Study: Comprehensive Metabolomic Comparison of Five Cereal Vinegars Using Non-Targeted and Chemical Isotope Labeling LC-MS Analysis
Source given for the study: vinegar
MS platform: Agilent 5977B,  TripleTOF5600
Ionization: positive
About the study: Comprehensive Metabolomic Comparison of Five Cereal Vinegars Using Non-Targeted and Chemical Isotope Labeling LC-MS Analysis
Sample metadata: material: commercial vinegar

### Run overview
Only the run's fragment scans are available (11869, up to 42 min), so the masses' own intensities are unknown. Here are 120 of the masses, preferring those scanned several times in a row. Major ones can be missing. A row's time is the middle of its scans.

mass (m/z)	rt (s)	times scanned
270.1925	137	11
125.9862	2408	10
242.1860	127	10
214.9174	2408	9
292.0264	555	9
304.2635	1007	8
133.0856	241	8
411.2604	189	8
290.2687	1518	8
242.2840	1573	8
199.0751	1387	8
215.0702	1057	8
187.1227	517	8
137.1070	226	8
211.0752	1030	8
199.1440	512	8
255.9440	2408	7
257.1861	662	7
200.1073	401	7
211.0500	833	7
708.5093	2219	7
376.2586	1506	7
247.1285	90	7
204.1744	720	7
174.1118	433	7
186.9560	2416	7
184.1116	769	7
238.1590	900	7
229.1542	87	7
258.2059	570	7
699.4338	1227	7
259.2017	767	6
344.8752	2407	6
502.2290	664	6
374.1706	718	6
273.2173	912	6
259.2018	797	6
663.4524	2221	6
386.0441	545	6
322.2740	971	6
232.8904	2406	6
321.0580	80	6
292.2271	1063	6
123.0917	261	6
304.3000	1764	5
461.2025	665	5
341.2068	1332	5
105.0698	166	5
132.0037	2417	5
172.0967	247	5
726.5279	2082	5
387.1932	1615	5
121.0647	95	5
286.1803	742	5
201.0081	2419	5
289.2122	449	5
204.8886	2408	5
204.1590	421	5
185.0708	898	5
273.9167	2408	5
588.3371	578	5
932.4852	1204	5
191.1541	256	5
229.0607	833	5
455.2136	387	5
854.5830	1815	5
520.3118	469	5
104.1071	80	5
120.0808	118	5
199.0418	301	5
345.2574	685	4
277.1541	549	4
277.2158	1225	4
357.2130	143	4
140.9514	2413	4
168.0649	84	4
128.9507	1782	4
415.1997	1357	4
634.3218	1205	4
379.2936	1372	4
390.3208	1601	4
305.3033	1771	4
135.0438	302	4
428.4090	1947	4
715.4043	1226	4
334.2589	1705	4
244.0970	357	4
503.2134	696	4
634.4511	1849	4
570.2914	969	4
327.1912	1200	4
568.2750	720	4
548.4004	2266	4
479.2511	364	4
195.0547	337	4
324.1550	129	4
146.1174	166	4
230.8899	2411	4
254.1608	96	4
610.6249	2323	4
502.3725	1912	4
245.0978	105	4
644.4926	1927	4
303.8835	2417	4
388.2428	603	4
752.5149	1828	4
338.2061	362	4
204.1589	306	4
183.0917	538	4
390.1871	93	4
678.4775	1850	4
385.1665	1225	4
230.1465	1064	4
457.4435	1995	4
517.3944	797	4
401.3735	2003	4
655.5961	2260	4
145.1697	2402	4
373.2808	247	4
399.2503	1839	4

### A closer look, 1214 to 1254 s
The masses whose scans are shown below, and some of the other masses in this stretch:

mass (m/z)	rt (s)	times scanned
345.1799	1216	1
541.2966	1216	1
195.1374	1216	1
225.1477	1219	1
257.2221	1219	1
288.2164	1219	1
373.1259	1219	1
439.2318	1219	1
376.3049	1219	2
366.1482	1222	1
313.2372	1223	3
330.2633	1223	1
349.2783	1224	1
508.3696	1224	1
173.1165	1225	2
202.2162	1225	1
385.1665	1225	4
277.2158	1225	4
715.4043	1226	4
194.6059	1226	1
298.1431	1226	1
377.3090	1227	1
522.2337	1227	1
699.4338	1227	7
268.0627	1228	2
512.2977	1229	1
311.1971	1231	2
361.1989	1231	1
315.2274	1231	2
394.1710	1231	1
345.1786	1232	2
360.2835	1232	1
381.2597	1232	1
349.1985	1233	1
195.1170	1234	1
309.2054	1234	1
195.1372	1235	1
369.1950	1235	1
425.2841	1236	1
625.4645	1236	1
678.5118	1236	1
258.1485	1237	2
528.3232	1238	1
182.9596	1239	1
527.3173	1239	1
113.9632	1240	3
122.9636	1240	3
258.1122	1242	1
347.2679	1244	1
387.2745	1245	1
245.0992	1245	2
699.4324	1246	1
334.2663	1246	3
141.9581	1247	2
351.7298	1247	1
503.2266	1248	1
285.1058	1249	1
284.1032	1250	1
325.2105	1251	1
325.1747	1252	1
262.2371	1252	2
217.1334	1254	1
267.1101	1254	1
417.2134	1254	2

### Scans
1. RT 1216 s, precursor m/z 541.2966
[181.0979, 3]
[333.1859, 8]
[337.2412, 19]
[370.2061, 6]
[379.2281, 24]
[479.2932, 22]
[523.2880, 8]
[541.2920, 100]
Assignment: Mass differences fit H2O to 523.2880. Tentative formulas, best first: C27H45N2O7S+ 0.09. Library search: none.

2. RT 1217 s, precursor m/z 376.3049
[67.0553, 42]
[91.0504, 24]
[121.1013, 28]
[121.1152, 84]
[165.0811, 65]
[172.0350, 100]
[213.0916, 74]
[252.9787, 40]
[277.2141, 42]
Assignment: Small ions: 121.1013 C9H13+, 67.0553 C5H7+. No formula scored well. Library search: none.

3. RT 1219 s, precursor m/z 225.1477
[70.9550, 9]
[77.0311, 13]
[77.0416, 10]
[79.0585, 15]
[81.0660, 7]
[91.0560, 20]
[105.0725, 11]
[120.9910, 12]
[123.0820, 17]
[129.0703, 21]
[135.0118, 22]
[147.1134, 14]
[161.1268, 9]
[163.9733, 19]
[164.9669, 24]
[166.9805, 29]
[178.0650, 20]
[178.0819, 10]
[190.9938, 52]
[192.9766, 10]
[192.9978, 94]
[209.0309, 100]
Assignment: Ion formula probably C13H21O3+. This spectrum alone may not be enough to confirm it. Much of the strong signal is not assigned to this ion.

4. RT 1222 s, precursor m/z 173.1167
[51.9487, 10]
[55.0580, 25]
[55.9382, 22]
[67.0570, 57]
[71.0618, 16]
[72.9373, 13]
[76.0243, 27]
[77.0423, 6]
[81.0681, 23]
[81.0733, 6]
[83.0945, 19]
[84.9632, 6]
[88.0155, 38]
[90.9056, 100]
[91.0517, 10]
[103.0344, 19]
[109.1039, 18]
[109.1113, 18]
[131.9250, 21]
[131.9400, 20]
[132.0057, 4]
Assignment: Ion formula probably C9H17O3+. This spectrum alone may not be enough to confirm it. Much of the strong signal is not assigned to this ion.

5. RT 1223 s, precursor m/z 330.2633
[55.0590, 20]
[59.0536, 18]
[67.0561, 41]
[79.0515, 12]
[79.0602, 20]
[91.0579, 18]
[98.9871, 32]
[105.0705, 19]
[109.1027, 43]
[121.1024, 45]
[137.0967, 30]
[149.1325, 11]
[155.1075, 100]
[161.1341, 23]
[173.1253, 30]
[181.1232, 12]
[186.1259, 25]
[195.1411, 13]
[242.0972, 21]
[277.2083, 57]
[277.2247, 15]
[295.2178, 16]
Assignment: Ion formula C18H36NO4+; adduct and structure open. Much of the strong signal is not assigned to this ion.

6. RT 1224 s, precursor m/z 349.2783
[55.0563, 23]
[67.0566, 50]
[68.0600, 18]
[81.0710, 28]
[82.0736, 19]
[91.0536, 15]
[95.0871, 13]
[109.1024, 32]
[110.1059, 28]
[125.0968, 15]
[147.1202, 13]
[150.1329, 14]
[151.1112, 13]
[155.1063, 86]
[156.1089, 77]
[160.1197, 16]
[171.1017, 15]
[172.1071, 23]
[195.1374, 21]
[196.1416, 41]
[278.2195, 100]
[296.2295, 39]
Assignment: Small ions: 125.0968 C8H13O+, 109.1024 C8H13+, 81.0710 C6H9+. No formula scored well. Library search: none.

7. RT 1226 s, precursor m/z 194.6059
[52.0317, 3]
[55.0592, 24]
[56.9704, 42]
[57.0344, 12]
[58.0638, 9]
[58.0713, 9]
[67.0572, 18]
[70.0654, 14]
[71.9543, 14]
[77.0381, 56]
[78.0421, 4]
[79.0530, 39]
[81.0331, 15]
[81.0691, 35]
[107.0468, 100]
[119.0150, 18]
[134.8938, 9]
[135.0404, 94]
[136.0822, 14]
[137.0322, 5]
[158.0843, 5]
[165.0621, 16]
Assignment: No formula scored well. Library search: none.

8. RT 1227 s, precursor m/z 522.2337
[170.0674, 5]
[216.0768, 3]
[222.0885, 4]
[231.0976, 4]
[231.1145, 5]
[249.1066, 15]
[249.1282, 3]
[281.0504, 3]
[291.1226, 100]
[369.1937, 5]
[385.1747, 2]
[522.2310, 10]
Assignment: C26H36NO10+; most likely C26H32O10 as [M+NH4]+. No structure assigned. (p = 0.96).
Peak formulas, by exact mass:
- 522.2310 C26H36NO10+ (precursor)
- 291.1226 C16H19O5+
- 170.0674 C4H12NO6+
Chance of each structure for C26H32O10 [M+NH4]+:
- 46% COc1cc(C2c3c(cc(OC)c(O)c3OC)CC(COC(C)=O)C2COC(C)=O)cc(OC)c1O
- 54% none of these

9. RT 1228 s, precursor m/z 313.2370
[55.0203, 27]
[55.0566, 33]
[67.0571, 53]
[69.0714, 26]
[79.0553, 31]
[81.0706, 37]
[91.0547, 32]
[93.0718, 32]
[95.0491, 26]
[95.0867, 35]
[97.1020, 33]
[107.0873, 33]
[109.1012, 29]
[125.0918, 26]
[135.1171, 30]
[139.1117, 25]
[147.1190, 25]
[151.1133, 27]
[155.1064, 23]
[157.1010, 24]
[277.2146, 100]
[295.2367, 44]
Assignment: Ion formula C18H33O4+; adduct and structure open. (p = 0.98).
Peak formulas, by exact mass:
- 277.2146 C18H29O2+ loss of 2 H2O
- 157.1010 C12H13+
- 155.1064 C9H15O2+ loss of C9H18O2
- 139.1117 C9H15O+ loss of C9H18O3
- 135.1171 C10H15+ loss of C8H18O4
- 109.1012 C8H13+
- 97.1020 C7H13+
- 95.0867 C7H11+
- 95.0491 C6H7O+
- 91.0547 C7H7+
- 81.0706 C6H9+
- 79.0553 C6H7+

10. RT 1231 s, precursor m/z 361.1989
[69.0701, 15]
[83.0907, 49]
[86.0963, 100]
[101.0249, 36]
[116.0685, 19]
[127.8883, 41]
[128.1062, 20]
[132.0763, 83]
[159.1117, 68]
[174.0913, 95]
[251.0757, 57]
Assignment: Small ions: 86.0963 C5H12N+, 69.0701 C5H9+. Often a marker: 86.0963 (leucine or isoleucine immonium); isomers are possible. No formula scored well. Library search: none.

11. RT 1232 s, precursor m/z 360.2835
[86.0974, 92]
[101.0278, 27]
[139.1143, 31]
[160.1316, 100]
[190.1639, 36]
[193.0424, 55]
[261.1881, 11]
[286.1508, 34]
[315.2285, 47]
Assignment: Mass differences fit C2H7N to 315.2285. Small ions: 86.0974 C5H12N+. Often a marker: 86.0974 (leucine or isoleucine immonium); isomers are possible. No formula scored well. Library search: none.

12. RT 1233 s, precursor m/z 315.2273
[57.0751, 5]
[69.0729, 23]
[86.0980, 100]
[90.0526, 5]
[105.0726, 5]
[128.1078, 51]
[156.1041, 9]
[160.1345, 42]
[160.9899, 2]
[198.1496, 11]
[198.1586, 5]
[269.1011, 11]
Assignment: Ion formula probably C16H31N2O4+. A better scan would help confirm this. Much of the strong signal is not assigned to this ion.

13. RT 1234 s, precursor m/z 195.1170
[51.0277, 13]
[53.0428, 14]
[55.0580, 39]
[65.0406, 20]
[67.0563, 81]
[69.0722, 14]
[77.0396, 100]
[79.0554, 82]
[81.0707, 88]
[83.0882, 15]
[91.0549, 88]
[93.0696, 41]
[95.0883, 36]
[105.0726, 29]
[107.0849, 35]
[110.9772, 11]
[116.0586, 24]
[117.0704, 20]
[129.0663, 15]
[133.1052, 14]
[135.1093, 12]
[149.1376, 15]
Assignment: Ion formula probably C15H15+. (p = 0.59).
Peak formulas, by exact mass:
- 117.0704 C9H9+ loss of C6H6
- 107.0849 C8H11+ loss of C7H4
- 93.0696 C7H9+ loss of C8H6
- 91.0549 C7H7+ loss of C8H8
- 81.0707 C6H9+ loss of C9H6
- 79.0554 C6H7+ loss of C9H8
- 77.0396 C6H5+ loss of C9H10

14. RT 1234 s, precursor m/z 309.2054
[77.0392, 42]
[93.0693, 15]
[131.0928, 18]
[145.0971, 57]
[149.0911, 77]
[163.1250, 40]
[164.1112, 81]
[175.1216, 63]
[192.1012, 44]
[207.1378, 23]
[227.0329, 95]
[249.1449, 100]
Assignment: Small ions: 77.0392 C6H5+. No formula scored well. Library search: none.

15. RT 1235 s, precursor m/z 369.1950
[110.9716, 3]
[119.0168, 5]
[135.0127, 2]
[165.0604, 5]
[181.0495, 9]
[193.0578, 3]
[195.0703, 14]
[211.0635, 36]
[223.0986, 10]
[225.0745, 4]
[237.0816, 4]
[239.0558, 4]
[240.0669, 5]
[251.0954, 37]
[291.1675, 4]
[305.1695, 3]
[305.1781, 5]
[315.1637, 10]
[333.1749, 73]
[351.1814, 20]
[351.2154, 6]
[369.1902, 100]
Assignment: Mass differences fit 2 H2O to 333.1749, 3 H2O to 315.1637. Tentative formulas, best first: C17H29N4O3S+ 0.09. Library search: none.

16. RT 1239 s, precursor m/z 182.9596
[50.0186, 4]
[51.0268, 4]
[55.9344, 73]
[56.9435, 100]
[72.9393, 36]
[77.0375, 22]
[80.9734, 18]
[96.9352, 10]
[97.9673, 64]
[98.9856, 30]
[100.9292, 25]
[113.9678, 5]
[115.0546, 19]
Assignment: Likely inorganic or metal-containing ion. (p = 0.80)

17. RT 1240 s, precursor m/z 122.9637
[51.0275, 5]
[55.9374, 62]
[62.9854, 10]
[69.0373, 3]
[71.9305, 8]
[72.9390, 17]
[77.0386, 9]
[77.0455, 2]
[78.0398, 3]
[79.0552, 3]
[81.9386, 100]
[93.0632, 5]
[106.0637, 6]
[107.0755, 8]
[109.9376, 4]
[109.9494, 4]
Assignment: Likely inorganic or metal-containing ion. (p = 0.80)

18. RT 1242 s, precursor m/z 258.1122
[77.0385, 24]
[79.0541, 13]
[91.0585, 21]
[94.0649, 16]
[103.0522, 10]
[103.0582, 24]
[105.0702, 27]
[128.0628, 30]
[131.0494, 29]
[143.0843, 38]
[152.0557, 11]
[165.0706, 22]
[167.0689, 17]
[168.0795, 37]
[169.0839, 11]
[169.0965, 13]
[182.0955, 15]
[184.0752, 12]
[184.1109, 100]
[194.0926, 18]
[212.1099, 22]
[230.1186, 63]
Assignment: C15H16NO3+ fits the precursor's mass; [M+H]+ of C15H15NO3. Structure not assigned.
Peak formulas, by exact mass:
- 230.1186 C14H16NO2+ loss of CO
- 184.1109 C13H14N+ loss of C2H2O3
- 184.0752 C12H10NO+ loss of C3H6O2
- 182.0955 C13H12N+ loss of C2H4O3
- 165.0706 C13H9+ loss of C2H7NO3
- 143.0843 C11H11+ loss of C4H5NO3
- 131.0494 C9H7O+ loss of C6H9NO2
- 105.0702 C8H9+ loss of C7H7NO3
- 94.0649 C6H8N+ loss of C9H8O3
- 79.0541 C6H7+ loss of C9H9NO3
- 77.0385 C6H5+ loss of C9H11NO3

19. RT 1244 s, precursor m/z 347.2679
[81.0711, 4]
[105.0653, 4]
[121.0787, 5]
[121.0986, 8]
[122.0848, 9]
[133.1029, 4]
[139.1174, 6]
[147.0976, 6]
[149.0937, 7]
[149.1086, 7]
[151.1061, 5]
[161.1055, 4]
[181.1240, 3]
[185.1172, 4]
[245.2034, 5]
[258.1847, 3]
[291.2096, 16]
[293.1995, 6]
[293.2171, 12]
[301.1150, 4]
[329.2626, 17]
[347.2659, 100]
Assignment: Small ions: 105.0653 C3H9N2O2+, 81.0711 C6H9+. No formula scored well. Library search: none.

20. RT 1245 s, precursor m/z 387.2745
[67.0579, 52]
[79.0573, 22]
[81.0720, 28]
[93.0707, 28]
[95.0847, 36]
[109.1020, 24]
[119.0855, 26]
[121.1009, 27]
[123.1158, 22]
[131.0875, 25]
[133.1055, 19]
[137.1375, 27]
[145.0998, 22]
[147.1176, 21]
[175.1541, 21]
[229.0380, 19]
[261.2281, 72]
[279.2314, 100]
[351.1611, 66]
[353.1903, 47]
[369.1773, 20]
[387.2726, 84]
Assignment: Small ions: 147.1176 C11H15+, 121.1009 C9H13+, 119.0855 C9H11+, 109.1020 C8H13+, 93.0707 C7H9+. No formula scored well. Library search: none.

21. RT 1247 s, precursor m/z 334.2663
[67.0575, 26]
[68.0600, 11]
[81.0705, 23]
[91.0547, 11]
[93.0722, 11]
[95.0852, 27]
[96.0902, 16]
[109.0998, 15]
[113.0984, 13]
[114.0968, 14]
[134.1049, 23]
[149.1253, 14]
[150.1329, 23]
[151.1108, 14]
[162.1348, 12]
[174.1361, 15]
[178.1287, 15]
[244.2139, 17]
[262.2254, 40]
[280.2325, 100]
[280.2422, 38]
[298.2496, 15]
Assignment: Small ions: 95.0852 C7H11+, 91.0547 C7H7+, 81.0705 C6H9+. No formula scored well. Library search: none.

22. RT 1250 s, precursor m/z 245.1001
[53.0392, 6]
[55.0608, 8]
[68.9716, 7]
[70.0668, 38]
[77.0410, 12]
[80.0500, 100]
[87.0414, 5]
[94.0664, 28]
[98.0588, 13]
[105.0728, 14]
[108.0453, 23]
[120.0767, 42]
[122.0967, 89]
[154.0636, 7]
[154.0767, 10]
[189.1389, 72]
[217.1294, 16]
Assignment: Small ions: 122.0967 C8H12N+, 108.0453 C6H6NO+, 80.0500 C5H6N+, 53.0392 C4H5+. No formula scored well. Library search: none.

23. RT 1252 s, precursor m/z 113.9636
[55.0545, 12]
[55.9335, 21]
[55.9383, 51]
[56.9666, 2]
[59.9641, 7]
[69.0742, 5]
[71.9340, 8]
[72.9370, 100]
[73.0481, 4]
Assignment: Likely inorganic or metal-containing ion. (p = 0.80)

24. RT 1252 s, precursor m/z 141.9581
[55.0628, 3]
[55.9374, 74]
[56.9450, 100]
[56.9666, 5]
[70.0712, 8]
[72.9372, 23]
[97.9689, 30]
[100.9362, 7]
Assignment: Likely inorganic or metal-containing ion. (p = 0.80)

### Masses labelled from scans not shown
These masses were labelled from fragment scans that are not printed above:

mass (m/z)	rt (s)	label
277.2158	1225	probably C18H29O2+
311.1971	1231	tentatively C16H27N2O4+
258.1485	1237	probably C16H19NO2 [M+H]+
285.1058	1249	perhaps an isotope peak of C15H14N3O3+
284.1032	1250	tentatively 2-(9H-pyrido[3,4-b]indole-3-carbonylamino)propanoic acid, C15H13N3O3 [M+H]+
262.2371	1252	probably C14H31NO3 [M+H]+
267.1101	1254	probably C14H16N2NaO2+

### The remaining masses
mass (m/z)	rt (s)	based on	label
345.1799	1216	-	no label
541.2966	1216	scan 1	no label
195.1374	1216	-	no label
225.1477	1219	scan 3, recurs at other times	tentatively C13H21O3+ (the spectrum may be mixed) (perhaps background, or a peak's tail)
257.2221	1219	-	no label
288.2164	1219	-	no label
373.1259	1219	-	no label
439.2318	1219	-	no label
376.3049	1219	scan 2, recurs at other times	no label (perhaps background, or a peak's tail)
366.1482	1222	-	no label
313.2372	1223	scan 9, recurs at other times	C18H33O4+ (perhaps background, or a peak's tail)
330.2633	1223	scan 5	probably C18H36NO4+ (the spectrum may be mixed)
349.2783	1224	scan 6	no label
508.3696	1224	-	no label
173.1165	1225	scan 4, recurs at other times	tentatively C9H17O3+ (the spectrum may be mixed) (perhaps background, or a peak's tail)
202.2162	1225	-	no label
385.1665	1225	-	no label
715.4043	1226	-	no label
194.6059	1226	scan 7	no label
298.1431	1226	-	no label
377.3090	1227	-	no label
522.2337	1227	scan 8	probably C26H32O10 [M+NH4]+
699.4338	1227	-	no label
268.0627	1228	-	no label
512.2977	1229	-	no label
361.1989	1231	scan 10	no label
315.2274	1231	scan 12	tentatively C16H31N2O4+ (the spectrum may be mixed)
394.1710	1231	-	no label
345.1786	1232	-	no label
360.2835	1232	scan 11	no label
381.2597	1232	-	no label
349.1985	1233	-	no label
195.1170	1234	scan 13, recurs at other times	tentatively C15H15+ (perhaps background, or a peak's tail)
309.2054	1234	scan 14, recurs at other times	no label (perhaps background, or a peak's tail)
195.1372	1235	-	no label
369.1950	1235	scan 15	no label
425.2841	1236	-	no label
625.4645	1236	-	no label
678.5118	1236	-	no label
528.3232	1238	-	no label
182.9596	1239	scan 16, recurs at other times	probably an inorganic or metal-containing ion (perhaps background, or a peak's tail)
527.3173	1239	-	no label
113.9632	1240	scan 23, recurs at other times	probably an inorganic or metal-containing ion (perhaps background, or a peak's tail)
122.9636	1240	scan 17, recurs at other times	probably an inorganic or metal-containing ion (perhaps background, or a peak's tail)
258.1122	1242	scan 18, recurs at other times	probably C15H15NO3 [M+H]+ (perhaps background, or a peak's tail)
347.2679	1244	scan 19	no label
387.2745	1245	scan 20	no label
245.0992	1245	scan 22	no label
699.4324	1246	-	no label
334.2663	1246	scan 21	no label
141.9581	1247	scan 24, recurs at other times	probably an inorganic or metal-containing ion (perhaps background, or a peak's tail)
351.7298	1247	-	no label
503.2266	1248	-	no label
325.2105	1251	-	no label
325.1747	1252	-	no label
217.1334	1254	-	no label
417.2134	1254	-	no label